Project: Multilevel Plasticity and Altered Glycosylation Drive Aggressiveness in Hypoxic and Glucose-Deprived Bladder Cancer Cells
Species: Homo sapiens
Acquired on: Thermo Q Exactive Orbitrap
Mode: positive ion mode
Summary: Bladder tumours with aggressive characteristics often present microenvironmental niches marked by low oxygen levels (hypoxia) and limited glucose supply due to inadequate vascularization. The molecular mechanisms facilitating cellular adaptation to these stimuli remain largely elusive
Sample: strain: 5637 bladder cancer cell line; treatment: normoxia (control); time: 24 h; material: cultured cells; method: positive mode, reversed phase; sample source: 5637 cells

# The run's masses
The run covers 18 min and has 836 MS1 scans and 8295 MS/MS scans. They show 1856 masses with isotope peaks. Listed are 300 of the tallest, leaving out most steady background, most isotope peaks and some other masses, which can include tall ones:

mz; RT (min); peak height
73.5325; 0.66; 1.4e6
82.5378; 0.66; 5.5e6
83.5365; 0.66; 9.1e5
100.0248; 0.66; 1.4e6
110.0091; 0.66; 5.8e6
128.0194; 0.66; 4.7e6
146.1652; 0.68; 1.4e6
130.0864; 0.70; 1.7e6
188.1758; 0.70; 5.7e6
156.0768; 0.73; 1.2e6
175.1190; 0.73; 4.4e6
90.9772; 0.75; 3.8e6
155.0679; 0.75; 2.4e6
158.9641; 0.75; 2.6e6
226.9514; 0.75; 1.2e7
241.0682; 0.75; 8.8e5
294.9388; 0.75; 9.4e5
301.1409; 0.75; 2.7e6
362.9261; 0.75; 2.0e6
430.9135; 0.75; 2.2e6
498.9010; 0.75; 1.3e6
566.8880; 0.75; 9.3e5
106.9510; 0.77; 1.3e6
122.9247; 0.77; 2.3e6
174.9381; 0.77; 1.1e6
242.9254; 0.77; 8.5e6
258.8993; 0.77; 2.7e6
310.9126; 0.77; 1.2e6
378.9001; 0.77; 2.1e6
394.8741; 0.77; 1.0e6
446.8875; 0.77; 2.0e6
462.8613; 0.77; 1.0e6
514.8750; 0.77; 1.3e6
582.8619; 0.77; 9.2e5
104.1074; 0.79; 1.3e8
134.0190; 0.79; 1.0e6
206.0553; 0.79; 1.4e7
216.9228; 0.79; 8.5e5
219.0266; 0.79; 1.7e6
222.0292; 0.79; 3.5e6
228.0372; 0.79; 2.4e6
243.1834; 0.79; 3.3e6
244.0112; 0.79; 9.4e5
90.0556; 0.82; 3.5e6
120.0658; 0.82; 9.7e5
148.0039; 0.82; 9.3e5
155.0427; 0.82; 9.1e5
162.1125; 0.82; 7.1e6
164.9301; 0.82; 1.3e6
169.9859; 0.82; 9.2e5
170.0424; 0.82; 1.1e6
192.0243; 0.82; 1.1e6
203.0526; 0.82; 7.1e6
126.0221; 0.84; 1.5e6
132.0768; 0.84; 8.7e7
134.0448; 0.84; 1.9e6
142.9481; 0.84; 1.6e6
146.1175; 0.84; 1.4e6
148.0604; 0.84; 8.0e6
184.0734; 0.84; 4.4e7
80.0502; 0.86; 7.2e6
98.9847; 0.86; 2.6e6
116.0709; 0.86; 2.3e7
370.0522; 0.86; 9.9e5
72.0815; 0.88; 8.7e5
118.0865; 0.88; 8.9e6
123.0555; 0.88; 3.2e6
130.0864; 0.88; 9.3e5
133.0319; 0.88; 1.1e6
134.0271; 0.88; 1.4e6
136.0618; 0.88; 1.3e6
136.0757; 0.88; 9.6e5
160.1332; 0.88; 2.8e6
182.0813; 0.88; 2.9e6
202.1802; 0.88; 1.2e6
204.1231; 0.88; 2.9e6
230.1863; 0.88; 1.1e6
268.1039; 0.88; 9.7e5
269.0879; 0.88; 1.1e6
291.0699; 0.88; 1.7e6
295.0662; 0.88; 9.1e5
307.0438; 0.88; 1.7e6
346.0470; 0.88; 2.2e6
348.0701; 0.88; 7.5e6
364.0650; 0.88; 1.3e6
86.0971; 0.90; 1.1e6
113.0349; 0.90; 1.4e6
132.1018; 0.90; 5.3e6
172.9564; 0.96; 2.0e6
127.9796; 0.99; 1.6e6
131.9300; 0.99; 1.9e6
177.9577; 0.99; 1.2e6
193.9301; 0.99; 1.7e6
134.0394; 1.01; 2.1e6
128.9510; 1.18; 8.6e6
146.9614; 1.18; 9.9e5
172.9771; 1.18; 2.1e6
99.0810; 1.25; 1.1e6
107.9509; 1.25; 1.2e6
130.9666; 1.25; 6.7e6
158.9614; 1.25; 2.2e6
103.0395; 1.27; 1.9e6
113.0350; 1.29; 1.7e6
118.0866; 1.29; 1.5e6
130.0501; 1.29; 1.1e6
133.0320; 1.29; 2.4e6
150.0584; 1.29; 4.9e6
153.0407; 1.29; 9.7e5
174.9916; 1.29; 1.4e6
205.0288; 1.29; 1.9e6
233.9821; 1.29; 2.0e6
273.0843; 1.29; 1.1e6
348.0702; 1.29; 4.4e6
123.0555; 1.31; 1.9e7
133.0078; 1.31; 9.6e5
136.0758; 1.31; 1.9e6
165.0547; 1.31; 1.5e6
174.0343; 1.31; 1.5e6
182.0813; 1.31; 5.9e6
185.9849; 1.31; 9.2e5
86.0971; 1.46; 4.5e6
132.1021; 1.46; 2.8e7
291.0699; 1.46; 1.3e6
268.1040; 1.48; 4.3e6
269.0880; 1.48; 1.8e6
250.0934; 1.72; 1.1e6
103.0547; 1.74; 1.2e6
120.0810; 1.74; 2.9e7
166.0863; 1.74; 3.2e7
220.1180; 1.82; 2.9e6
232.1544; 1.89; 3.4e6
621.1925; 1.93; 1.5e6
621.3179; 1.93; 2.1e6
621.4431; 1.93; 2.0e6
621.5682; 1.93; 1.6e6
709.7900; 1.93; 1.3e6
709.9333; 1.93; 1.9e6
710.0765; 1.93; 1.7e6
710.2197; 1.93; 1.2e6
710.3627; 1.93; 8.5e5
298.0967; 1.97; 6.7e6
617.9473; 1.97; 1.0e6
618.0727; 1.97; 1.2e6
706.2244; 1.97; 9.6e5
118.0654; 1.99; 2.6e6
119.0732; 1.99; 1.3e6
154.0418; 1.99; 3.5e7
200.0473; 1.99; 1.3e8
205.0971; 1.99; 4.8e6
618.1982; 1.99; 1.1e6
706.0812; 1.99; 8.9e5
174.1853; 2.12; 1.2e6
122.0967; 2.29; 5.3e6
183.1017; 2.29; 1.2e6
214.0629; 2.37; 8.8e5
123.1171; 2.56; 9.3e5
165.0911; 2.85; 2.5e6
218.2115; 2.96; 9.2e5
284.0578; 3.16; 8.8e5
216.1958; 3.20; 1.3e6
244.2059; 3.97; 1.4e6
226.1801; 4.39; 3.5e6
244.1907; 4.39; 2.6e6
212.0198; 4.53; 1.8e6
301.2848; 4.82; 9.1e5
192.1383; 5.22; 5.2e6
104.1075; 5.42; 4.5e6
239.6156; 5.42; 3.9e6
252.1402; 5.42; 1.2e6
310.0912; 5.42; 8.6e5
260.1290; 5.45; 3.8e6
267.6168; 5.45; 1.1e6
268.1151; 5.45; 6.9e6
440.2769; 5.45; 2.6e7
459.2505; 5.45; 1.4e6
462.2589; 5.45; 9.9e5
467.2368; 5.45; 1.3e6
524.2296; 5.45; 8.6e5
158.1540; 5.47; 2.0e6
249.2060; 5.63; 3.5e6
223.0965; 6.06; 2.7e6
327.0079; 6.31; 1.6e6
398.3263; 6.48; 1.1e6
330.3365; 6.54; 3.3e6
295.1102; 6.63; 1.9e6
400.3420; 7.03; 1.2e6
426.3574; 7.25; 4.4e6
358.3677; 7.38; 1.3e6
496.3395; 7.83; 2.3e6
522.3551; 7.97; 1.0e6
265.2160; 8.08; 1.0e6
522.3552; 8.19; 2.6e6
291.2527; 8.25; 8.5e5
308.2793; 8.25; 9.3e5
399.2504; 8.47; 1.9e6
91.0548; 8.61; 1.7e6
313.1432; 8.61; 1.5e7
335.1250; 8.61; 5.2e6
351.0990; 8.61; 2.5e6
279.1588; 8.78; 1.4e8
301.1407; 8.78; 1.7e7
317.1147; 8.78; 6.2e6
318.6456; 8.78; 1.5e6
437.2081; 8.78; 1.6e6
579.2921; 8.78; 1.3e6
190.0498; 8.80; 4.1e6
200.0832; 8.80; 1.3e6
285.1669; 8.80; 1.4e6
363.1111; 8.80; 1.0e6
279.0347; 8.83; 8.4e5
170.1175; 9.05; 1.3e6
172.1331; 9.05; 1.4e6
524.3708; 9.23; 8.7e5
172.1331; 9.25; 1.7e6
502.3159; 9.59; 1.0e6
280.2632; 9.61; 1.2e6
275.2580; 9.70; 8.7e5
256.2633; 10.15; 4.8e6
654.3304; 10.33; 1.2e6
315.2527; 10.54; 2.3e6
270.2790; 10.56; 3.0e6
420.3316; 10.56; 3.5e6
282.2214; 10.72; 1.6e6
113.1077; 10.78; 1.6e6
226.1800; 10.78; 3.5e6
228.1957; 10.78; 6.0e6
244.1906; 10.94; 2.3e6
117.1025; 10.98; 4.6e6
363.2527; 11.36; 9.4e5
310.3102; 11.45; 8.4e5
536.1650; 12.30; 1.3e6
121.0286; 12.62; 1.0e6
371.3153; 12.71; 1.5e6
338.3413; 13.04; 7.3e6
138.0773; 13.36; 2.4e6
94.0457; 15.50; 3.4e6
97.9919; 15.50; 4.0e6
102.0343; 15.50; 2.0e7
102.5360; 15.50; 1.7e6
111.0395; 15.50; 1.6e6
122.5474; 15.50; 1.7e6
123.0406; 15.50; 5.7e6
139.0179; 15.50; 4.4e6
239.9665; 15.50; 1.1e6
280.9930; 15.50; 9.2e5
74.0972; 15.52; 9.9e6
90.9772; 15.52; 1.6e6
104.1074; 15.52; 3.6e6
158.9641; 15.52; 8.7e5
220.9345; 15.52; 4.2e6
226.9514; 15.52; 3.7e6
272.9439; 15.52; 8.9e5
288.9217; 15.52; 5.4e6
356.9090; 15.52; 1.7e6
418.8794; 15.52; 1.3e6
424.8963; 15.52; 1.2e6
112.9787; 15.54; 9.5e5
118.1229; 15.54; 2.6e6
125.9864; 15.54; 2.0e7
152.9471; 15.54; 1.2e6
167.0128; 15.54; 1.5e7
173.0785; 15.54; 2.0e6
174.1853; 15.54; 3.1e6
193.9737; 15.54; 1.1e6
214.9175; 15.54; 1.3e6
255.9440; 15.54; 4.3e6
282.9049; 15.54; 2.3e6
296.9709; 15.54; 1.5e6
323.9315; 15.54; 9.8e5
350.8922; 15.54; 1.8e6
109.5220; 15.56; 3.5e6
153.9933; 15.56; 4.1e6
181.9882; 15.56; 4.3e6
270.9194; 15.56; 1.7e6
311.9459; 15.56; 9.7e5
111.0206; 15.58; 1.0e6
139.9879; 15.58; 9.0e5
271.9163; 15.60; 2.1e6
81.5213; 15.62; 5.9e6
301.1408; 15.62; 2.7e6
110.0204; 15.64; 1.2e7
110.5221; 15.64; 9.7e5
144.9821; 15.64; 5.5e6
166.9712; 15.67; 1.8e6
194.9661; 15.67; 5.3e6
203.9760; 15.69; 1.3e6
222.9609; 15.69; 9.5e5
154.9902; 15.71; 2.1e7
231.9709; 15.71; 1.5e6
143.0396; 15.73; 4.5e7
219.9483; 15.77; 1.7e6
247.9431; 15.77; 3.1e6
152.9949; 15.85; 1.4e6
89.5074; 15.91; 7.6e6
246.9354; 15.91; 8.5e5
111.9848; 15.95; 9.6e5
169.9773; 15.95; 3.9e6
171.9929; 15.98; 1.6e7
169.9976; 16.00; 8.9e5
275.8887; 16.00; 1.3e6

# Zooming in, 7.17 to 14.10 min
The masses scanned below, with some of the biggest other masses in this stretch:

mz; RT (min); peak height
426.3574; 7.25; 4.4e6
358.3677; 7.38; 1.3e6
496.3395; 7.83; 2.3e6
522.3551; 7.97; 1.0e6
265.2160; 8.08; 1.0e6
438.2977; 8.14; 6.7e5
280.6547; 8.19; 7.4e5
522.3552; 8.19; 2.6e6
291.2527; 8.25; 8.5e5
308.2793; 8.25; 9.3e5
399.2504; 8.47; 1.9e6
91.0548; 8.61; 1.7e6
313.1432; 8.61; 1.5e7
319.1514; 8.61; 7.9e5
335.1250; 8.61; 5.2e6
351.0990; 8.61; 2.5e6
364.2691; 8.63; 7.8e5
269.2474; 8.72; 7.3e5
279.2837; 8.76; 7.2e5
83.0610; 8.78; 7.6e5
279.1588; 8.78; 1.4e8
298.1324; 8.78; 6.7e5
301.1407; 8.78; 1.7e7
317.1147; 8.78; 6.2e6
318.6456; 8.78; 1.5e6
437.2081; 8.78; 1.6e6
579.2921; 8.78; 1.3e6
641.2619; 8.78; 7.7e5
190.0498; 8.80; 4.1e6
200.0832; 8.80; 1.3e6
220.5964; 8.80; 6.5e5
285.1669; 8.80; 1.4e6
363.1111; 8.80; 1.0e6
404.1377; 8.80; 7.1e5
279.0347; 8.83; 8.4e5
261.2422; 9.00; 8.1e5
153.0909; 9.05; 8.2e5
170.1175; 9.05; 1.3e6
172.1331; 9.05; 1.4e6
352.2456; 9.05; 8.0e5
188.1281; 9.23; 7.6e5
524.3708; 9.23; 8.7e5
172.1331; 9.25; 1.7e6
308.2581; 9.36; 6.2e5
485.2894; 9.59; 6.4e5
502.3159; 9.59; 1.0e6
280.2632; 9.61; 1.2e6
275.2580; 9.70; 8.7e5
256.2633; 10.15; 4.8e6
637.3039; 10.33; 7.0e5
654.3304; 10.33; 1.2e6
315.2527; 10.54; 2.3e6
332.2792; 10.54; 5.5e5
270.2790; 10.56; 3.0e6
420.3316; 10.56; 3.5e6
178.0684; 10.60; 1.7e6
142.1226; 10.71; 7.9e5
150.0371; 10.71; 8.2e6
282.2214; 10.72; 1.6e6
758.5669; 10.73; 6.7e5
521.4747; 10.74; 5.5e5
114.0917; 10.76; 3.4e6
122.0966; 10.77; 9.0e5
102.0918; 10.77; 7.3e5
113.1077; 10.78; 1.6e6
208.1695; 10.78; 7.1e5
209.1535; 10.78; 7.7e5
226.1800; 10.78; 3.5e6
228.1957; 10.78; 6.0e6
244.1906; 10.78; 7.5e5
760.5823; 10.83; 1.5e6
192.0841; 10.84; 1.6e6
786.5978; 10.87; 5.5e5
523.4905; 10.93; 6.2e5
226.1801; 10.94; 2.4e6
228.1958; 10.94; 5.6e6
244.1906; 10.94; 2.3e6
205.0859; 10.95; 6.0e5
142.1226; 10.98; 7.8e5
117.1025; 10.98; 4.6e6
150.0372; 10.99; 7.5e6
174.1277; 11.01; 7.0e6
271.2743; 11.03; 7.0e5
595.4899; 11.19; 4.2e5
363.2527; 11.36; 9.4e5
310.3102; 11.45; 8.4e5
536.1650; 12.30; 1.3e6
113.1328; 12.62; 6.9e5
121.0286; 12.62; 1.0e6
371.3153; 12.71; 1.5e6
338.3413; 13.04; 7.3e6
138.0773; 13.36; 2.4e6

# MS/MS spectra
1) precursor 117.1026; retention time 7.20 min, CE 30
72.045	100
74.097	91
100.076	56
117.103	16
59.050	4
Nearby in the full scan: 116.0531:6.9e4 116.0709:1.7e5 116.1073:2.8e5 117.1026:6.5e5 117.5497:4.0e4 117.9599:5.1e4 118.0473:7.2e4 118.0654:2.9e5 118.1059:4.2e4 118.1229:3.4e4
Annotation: Likely 1,1-diethylurea, CCN(CC)C(N)=O (C5H12N2O, [M+H]+). Estimated probability 0.75. Likely class: Organic carbonic acids and derivatives.
Ranked candidates for C5H12N2O [M+H]+:
- 1,1-diethylurea, CCN(CC)C(N)=O, p=0.75
- other, p=0.25

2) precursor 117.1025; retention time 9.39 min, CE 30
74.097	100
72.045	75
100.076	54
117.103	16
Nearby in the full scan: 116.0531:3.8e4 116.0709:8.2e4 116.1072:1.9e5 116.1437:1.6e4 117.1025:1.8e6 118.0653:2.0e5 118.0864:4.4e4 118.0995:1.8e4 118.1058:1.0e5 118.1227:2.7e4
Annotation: Peaks explained: 100.076 C5H10NO+, 74.097 C4H12N+, 72.045 C3H6NO+. Ion formula C5H13N2O+; adduct and structure open. Estimated probability 1.00.

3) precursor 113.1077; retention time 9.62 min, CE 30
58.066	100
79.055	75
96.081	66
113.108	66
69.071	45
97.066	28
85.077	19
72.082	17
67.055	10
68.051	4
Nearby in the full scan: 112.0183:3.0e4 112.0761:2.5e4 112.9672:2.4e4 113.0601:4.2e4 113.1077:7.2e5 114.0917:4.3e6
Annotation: Ion C6H13N2+, likely [M+H]+ of C6H12N2; structure open. Estimated probability 0.72.

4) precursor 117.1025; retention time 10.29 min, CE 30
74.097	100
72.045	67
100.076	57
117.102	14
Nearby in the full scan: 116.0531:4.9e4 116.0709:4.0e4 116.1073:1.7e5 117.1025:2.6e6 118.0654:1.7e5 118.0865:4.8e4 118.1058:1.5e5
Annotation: Fragments: 100.076 C5H10NO+, 74.097 C4H12N+, 72.045 C3H6NO+. Likely 1,1-diethylurea, CCN(CC)C(N)=O (C5H12N2O, [M+H]+). Estimated probability 0.75.
Ranked candidates for C5H12N2O [M+H]+:
- 1,1-diethylurea, CCN(CC)C(N)=O, p=0.75
- other, p=0.25

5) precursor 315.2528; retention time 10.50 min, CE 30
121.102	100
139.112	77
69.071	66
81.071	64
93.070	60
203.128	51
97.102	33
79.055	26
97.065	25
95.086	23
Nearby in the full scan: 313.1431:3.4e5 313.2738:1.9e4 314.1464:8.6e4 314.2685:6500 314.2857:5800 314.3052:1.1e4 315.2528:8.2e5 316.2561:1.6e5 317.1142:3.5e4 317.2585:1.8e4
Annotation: Fragments: 139.112 C9H15O+, 121.102 C9H13+, 81.071 C6H9+, 69.071 C5H9+. Neutral formula C18H34O4 ([M+H]+); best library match Dibutyl sebacate, SMILES CCCCOC(=O)CCCCCCCCC(=O)OCCCC.

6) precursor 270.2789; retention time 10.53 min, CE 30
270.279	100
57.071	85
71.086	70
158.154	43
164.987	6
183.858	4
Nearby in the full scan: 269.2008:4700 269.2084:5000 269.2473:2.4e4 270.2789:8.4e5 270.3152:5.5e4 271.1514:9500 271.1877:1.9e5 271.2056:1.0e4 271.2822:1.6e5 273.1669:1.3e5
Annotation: Ion C17H36NO+, likely [M+H]+ of C17H35NO; structure open. Estimated probability 0.97.
Ranked candidates for C17H35NO [M+H]+:
- N,N-bis(2-ethylhexyl)formamide, CCCCC(CC)CN(C=O)CC(CC)CCCC, p=0.28
- N,N-dioctylformamide, CCCCCCCCN(C=O)CCCCCCCC, p=0.06
- N-octylnonanamide, CCCCCCCCNC(=O)CCCCCCCC, p=0.04
- other, p=0.62

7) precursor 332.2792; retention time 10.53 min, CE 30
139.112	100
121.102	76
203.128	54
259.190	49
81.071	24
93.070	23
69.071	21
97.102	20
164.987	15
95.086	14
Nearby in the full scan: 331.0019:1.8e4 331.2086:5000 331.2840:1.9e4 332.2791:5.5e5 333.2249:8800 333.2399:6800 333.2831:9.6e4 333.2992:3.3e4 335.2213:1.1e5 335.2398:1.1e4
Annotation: Appears at about the same time as scan 5, and the two masses fit one molecule, C18H34O4, as [M+H]+ there and [M+NH4]+ here. Best structure, with high confidence: Dibutyl sebacate, CCCCOC(=O)CCCCCCCCC(=O)OCCCC (C18H34O4, [M+NH4]+). Estimated probability 0.92. Likely class: Fatty Acyls.
Ranked candidates for C18H34O4 [M+NH4]+:
- Dibutyl sebacate, CCCCOC(=O)CCCCCCCCC(=O)OCCCC, p=0.92
- other, p=0.08

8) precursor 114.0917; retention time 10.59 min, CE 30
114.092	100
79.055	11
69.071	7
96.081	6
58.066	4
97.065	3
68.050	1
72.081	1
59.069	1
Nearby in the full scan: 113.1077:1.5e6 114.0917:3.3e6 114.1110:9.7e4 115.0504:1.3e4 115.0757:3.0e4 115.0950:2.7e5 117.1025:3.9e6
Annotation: Ion formula C6H12NO+; adduct and structure open. Estimated probability 1.00.

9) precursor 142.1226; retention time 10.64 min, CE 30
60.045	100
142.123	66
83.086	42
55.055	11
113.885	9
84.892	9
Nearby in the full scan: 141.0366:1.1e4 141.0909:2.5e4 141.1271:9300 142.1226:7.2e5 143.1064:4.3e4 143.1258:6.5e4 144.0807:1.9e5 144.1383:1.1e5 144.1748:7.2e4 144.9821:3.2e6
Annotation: Ion C8H16NO+, likely [M+H]+ of C8H15NO; structure open. Estimated probability 0.91.
Ranked candidates for C8H15NO [M+H]+:
- N-Cyclohexylacetamide, CC(=O)NC1CCCCC1, p=0.47
- other, p=0.53

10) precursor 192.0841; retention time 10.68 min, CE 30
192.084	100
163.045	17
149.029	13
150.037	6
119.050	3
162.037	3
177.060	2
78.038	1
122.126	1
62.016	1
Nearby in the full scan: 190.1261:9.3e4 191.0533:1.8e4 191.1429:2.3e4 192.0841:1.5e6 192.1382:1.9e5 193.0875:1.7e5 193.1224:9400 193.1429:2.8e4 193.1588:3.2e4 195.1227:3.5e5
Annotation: Ion formula C11H14NS+; adduct and structure open. Estimated probability 0.99.

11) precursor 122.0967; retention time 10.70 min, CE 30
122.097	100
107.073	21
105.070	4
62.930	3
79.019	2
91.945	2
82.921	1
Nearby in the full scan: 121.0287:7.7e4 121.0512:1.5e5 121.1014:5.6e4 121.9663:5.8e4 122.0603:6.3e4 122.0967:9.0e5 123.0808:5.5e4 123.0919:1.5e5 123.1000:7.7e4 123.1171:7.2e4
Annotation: Ion C8H12N+, likely [M+H]+ of C8H11N; structure open. Estimated probability 0.72.

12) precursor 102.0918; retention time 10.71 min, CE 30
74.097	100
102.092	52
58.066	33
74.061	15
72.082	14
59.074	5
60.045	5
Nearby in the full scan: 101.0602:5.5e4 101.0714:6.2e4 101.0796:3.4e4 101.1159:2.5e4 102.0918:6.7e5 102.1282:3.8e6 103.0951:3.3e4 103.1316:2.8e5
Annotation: Fragment formulas: 74.097 C4H12N+, 74.061 C3H8NO+, 58.066 C3H8N+. Ion formula C5H12NO+; adduct and structure open. Estimated probability 0.94.

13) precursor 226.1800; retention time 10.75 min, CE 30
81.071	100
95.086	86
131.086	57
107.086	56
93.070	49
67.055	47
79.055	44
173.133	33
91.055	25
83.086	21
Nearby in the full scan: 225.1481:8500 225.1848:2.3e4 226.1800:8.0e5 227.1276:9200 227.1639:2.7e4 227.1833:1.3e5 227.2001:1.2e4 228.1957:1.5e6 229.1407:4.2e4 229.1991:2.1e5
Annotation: Fragments: 131.086 C10H11+, 95.086 C7H11+, 81.071 C6H9+. Ion formula C13H24NO2+; adduct and structure open. Estimated probability 1.00.

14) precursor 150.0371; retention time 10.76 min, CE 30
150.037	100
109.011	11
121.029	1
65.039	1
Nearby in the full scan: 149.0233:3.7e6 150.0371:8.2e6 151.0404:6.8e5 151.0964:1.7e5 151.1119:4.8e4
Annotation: Fragment formulas: 109.011 C6H5S+, 65.039 C5H5+. Ion formula C8H8NS+; adduct and structure open. Estimated probability 1.00.

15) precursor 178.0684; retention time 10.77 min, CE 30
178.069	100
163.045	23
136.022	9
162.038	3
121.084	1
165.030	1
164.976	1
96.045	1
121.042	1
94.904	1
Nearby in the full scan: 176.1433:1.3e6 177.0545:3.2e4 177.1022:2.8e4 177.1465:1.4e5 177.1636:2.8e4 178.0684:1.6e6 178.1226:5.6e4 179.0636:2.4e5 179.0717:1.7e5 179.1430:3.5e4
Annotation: Assigned product ions: 162.038 C9H8NS+, 136.022 C7H6NS+. Ion C10H12NS+, likely [M+H]+ of C10H11NS; structure open. Estimated probability 0.97.
Ranked candidates for C10H11NS [M+H]+:
- 2-propan-2-yl-1,3-benzothiazole, CC(C)c1nc2ccccc2s1, p=0.07
- 2-propan-2-ylthieno[2,3-b]pyridine, CC(C)c1cc2cccnc2s1, p=0.04
- other, p=0.89

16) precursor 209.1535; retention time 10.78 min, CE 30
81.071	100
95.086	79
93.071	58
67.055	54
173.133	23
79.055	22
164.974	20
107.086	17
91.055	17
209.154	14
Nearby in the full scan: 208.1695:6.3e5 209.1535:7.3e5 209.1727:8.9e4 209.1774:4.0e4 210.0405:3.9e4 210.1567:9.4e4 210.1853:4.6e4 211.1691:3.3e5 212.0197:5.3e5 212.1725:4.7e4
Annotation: Ion formula C13H21O2+; adduct and structure open. Estimated probability 1.00.

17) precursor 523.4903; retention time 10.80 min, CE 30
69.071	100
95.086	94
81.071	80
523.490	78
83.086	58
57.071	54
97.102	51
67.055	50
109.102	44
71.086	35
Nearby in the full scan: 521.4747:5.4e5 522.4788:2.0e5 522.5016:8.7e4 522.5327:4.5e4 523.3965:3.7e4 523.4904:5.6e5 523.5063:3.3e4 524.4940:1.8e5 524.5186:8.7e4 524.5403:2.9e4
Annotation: Candidate ion formulas, none certain: C34H67OS+ 0.52. Top candidate: [M+H]+ of C34H66OS. By mass alone: 95.086 C7H11+, 83.086 C6H11+, 81.071 C6H9+, 69.071 C5H9+, 57.071 C4H9+.

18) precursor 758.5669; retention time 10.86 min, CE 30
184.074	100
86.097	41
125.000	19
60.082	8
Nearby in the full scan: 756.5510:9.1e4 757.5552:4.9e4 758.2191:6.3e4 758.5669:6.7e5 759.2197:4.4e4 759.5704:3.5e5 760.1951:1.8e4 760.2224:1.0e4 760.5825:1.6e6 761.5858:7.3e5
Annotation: phosphatidylcholine; PC 34:2; C42H80NO8P; [M+H]+.

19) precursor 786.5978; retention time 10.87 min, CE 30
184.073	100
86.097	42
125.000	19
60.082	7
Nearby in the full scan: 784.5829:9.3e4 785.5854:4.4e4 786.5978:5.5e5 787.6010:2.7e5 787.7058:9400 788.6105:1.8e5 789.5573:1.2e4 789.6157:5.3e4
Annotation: Fragments: 184.073 C5H15NO4P+, 125.000 C2H6O4P+, 86.097 C5H12N+, 60.082 C3H10N+. phosphatidylcholine; PC 36:2; C44H84NO8P; [M+H]+. Only the total of carbons and double bonds is known.

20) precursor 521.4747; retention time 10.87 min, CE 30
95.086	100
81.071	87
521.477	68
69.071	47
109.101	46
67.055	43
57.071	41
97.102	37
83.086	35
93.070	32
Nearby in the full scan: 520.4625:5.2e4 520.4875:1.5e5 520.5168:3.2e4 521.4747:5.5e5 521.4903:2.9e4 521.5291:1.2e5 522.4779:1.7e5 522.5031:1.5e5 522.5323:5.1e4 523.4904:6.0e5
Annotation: Assigned product ions: 109.101 C8H13+, 95.086 C7H11+, 81.071 C6H9+, 69.071 C5H9+. Formula only (level 4): ion C34H65OS+; adduct uncertain.

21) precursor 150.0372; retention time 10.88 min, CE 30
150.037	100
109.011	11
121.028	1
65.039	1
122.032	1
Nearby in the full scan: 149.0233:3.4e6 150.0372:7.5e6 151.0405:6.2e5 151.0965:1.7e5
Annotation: Fragment formulas: 109.011 C6H5S+, 65.039 C5H5+. Ion formula C8H8NS+; adduct and structure open. Estimated probability 1.00.

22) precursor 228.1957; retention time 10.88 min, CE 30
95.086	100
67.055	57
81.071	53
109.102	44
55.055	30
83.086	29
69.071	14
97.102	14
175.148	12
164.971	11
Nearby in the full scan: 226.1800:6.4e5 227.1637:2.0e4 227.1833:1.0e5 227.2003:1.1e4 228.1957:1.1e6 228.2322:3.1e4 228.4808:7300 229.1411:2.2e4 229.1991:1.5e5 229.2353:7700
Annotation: Ion formula C13H26NO2+; adduct and structure open. Estimated probability 1.00.

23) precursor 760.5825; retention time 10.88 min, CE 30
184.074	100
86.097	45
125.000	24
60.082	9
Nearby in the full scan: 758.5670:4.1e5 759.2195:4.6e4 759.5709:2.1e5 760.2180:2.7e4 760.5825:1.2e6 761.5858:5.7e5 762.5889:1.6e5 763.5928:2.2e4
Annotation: Peaks explained: 184.074 C5H15NO4P+, 125.000 C2H6O4P+, 86.097 C5H12N+, 60.082 C3H10N+. Lipid: PC 34:1 (C42H82NO8P, [M+H]+). Only the total of carbons and double bonds is known.

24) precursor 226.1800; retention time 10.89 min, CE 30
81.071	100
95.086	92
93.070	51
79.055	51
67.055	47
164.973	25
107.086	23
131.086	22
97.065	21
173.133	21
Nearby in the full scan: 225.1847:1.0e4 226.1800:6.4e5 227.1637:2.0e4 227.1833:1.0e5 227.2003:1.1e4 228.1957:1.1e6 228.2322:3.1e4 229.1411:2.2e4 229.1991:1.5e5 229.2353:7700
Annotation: Ion formula C13H24NO2+; adduct and structure open. Estimated probability 0.99.

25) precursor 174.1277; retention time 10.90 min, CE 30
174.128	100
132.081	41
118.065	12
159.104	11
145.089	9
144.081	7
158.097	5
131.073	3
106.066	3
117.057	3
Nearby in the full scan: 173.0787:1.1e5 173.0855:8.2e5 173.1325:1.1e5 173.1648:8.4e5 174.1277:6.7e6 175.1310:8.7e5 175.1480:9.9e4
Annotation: 2,2,4-Trimethyl-1,2-dihydroquinoline, C12H15N, [M+H]+, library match (level 2). SMILES CC1=CC(C)(C)Nc2ccccc21

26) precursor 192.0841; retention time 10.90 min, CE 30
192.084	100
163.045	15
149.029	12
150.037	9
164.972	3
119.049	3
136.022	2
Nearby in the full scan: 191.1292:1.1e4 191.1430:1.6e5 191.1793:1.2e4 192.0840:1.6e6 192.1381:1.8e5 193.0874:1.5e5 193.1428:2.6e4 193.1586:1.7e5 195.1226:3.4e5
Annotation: Fragment formulas: 150.037 C8H8NS+, 136.022 C7H6NS+. Ion formula C11H14NS+; adduct and structure open. Estimated probability 0.99.

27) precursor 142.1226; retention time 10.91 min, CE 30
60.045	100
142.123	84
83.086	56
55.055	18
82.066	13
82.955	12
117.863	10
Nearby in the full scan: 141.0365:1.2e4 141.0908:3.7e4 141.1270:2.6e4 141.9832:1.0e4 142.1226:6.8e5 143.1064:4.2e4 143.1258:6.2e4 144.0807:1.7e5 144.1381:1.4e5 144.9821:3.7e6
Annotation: Ion formula C8H16NO+; adduct and structure open. Estimated probability 1.00.

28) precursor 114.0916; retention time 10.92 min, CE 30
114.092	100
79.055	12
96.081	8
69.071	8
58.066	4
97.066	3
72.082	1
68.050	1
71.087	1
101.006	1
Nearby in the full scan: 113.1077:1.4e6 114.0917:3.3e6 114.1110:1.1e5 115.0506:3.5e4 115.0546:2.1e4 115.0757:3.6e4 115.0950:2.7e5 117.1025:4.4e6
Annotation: Losses: H3N (ammonia) to 97.066, H2O (water) to 96.081, CH3NO (formamide (or NH3 + CO)) to 69.071. Putatively Caprolactam (C6H11NO, [M+H]+): O=C1CCCCCN1 Alternative with the same formula: Cyclohexanone oxime (ON=C1CCCCC1).

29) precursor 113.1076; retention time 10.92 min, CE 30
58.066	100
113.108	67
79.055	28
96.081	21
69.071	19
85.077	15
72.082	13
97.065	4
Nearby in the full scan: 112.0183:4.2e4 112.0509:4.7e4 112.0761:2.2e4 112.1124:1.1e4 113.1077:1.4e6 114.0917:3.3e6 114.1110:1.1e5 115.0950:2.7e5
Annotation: Ion C6H13N2+, likely [M+H]+ of C6H12N2; structure open. Estimated probability 0.73.

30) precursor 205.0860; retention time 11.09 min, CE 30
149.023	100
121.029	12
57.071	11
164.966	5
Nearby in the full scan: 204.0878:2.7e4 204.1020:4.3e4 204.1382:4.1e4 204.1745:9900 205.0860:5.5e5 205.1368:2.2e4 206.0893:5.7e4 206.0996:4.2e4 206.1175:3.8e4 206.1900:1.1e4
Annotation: Assigned ions: 149.023 C8H5O3+, 121.029 C7H5O2+, 57.071 C4H9+. [M+H-H2O]+ of C12H14O4; probably Monobutyl phthalate, CCCCOC(=O)c1ccccc1C(=O)O or a near isomer. Estimated probability 0.86. Likely class: Benzene and substituted derivatives.
Ranked candidates for C12H14O4 [M+H-H2O]+:
- Monobutyl phthalate, CCCCOC(=O)c1ccccc1C(=O)O, p=0.41
- other, p=0.59

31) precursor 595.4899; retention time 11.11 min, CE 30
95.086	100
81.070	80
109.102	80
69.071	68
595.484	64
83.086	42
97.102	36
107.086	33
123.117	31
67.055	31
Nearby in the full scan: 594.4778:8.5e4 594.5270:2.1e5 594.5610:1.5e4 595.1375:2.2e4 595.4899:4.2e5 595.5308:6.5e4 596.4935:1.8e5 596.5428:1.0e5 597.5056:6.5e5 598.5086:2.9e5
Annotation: By mass alone: 109.102 C8H13+, 95.086 C7H11+, 83.086 C6H11+, 81.070 C6H9+, 69.071 C5H9+.

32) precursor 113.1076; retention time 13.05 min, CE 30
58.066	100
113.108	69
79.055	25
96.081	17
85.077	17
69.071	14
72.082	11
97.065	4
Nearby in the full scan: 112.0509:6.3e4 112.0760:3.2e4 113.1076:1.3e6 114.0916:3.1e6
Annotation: Fragment formulas: 96.081 C6H10N+, 85.077 C4H9N2+, 72.082 C4H10N+, 69.071 C5H9+, 58.066 C3H8N+. Ion C6H13N2+, likely [M+H]+ of C6H12N2; structure open. Estimated probability 0.73.

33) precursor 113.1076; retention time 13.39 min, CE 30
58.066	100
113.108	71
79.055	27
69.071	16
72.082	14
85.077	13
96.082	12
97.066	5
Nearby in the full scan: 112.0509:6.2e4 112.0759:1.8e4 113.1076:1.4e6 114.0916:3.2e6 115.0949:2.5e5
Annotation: Assigned product ions: 85.077 C4H9N2+, 72.082 C4H10N+, 69.071 C5H9+, 58.066 C3H8N+. Ion C6H13N2+, likely [M+H]+ of C6H12N2; structure open. Estimated probability 0.73.

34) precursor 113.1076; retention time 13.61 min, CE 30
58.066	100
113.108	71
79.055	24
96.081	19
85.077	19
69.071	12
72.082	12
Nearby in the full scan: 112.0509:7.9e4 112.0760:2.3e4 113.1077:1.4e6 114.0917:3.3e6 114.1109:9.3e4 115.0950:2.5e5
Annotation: Ion C6H13N2+, likely [M+H]+ of C6H12N2; structure open. Estimated probability 0.73.

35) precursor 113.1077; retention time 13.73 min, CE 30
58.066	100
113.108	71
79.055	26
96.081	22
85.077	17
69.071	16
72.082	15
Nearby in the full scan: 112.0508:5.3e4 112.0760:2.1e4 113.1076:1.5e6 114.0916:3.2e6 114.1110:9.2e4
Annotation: Ion C6H13N2+, likely [M+H]+ of C6H12N2; structure open. Estimated probability 0.73.

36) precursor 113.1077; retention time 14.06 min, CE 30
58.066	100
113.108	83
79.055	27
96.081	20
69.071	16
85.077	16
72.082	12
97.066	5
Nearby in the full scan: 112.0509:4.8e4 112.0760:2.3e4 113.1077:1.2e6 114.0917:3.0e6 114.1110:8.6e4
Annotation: Ion C6H13N2+, likely [M+H]+ of C6H12N2; structure open. Estimated probability 0.73.

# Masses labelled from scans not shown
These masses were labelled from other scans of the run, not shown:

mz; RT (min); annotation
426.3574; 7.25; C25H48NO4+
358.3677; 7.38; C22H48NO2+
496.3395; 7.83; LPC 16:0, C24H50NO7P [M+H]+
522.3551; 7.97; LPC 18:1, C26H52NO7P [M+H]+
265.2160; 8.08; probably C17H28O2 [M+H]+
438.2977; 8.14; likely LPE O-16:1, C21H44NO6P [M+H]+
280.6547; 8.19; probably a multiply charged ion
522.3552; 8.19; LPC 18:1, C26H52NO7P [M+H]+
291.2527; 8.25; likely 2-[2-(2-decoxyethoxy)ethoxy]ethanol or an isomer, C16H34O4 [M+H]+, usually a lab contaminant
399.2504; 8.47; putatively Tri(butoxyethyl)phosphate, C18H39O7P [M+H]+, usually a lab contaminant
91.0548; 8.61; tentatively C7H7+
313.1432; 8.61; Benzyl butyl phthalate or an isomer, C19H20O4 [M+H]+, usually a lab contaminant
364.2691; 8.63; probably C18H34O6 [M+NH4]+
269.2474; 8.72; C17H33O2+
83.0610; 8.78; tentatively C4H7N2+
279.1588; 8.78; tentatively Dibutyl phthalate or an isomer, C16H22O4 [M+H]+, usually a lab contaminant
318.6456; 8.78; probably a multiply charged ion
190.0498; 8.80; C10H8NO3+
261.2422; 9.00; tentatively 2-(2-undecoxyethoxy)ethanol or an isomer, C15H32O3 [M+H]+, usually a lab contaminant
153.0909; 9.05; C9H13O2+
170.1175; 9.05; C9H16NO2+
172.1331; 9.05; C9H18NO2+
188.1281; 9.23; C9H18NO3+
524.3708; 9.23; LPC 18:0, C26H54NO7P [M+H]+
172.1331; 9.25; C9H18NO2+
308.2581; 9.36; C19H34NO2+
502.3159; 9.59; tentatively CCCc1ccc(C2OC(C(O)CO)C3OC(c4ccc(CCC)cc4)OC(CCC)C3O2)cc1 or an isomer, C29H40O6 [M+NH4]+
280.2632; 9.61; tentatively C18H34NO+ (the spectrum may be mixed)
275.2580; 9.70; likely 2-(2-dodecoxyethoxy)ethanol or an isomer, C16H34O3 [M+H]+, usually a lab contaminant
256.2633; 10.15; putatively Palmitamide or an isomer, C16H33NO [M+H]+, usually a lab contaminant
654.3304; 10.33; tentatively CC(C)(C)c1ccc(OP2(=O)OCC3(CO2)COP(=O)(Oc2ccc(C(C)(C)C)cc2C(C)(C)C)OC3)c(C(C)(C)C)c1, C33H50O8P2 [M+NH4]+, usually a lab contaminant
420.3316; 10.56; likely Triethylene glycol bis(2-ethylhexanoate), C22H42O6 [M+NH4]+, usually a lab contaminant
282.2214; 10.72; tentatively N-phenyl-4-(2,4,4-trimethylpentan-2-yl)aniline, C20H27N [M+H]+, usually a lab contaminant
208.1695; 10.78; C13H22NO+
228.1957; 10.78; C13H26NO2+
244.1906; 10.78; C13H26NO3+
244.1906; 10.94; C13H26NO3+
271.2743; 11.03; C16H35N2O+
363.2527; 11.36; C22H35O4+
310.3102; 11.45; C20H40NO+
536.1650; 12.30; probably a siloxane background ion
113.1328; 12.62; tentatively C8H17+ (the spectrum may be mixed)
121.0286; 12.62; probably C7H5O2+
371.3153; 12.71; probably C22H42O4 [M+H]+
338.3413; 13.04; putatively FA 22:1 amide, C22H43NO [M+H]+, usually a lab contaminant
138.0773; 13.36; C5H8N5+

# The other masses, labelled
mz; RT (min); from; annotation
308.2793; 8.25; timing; probably [M+NH4]+ of the molecule that gives 291.2527 (likely 2-[2-(2-decoxyethoxy)ethoxy]ethanol or an isomer), usually a lab contaminant
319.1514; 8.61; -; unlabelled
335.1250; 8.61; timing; probably [M+Na]+ of the molecule that gives 313.1432 (Benzyl butyl phthalate or an isomer), usually a lab contaminant
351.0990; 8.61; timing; probably [M+K]+ of the molecule that gives 313.1432 (Benzyl butyl phthalate or an isomer), usually a lab contaminant
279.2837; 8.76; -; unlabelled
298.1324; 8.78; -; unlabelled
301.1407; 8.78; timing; probably [M+Na]+ of the molecule that gives 279.1588 (tentatively Dibutyl phthalate or an isomer), usually a lab contaminant
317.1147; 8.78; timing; probably [M+K]+ of the molecule that gives 279.1588 (tentatively Dibutyl phthalate or an isomer), usually a lab contaminant
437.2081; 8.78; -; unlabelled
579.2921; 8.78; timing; probably [2M+Na]+ of the molecule that gives 279.1588 (tentatively Dibutyl phthalate or an isomer), usually a lab contaminant
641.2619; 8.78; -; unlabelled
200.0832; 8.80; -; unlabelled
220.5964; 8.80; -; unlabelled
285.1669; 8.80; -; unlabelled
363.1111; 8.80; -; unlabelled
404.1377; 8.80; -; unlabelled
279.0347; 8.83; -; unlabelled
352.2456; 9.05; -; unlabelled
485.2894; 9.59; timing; probably [M+H]+ of the molecule that gives 502.3159 (C29H40O6)
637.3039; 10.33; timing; probably [M+H]+ of the molecule that gives 654.3304 (C33H50O8P2), usually a lab contaminant
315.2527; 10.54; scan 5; putatively Dibutyl sebacate, C18H34O4 [M+H]+, usually a lab contaminant
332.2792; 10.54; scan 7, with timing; probably [M+NH4]+ of the molecule that gives 315.2527 (putatively Dibutyl sebacate), usually a lab contaminant
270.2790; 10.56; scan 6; probably C17H35NO [M+H]+
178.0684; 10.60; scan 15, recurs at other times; probably C10H11NS [M+H]+ (perhaps background, or a peak's tail)
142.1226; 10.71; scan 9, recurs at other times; probably C8H15NO [M+H]+ (perhaps background, or a peak's tail)
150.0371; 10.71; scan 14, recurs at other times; C8H8NS+ (perhaps background, or a peak's tail)
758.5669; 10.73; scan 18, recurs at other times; PC 34:2, C42H80NO8P [M+H]+ (perhaps background, or a peak's tail)
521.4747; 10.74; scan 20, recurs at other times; C34H65OS+ (perhaps background, or a peak's tail)
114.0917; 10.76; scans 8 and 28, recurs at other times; putatively Caprolactam or an isomer, C6H11NO [M+H]+, usually a lab contaminant (perhaps background, or a peak's tail)
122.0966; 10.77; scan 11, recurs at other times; probably C8H11N [M+H]+ (perhaps background, or a peak's tail)
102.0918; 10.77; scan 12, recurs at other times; C5H12NO+ (perhaps background, or a peak's tail)
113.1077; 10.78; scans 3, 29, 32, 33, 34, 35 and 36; probably C6H12N2 [M+H]+
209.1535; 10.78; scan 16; C13H21O2+
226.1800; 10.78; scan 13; C13H24NO2+
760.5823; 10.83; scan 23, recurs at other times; PC 34:1, C42H82NO8P [M+H]+ (perhaps background, or a peak's tail)
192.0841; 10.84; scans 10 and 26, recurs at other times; C11H14NS+ (perhaps background, or a peak's tail)
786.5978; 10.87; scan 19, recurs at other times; PC 36:2, C44H84NO8P [M+H]+ (perhaps background, or a peak's tail)
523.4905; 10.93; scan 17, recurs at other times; unlabelled (perhaps background, or a peak's tail)
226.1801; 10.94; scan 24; C13H24NO2+
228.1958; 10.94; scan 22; C13H26NO2+
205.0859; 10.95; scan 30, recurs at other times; likely Monobutyl phthalate or an isomer, C12H14O4 [M+H-H2O]+, usually a lab contaminant (perhaps background, or a peak's tail)
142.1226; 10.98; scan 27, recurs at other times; C8H16NO+ (perhaps background, or a peak's tail)
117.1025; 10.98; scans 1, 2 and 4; likely 1,1-diethylurea, C5H12N2O [M+H]+, usually a lab contaminant
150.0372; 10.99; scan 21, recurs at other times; C8H8NS+ (perhaps background, or a peak's tail)
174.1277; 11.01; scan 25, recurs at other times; putatively 2,2,4-Trimethyl-1,2-dihydroquinoline, C12H15N [M+H]+, usually a lab contaminant (perhaps background, or a peak's tail)
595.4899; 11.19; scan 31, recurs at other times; unlabelled (perhaps background, or a peak's tail)

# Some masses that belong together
- At 8.25 min, 2 masses probably come from one molecule, likely 2-[2-(2-decoxyethoxy)ethoxy]ethanol or an isomer (C16H34O4), usually a lab contaminant: 291.2527 [M+H]+ and 308.2793 [M+NH4]+.
- At 8.61 min, 3 masses probably come from one molecule, Benzyl butyl phthalate or an isomer (C19H20O4), usually a lab contaminant: 313.1432 [M+H]+, 335.1250 [M+Na]+ and 351.0990 [M+K]+.
- At 8.78 min, 4 masses probably come from one molecule, tentatively Dibutyl phthalate or an isomer (C16H22O4), usually a lab contaminant: 279.1588 [M+H]+, 301.1407 [M+Na]+, 317.1147 [M+K]+ and 579.2921 [2M+Na]+.
- At 9.59 min, 2 masses probably come from one molecule, tentatively CCCc1ccc(C2OC(C(O)CO)C3OC(c4ccc(CCC)cc4)OC(CCC)C3O2)cc1 or an isomer (C29H40O6): 502.3159 [M+NH4]+ and 485.2894 [M+H]+.
- At 10.33 min, 2 masses probably come from one molecule, tentatively CC(C)(C)c1ccc(OP2(=O)OCC3(CO2)COP(=O)(Oc2ccc(C(C)(C)C)cc2C(C)(C)C)OC3)c(C(C)(C)C)c1 (C33H50O8P2), usually a lab contaminant: 654.3304 [M+NH4]+ and 637.3039 [M+H]+.
- At 10.54 min, 2 masses probably come from one molecule, putatively Dibutyl sebacate (C18H34O4), usually a lab contaminant: 315.2527 [M+H]+ and 332.2792 [M+NH4]+.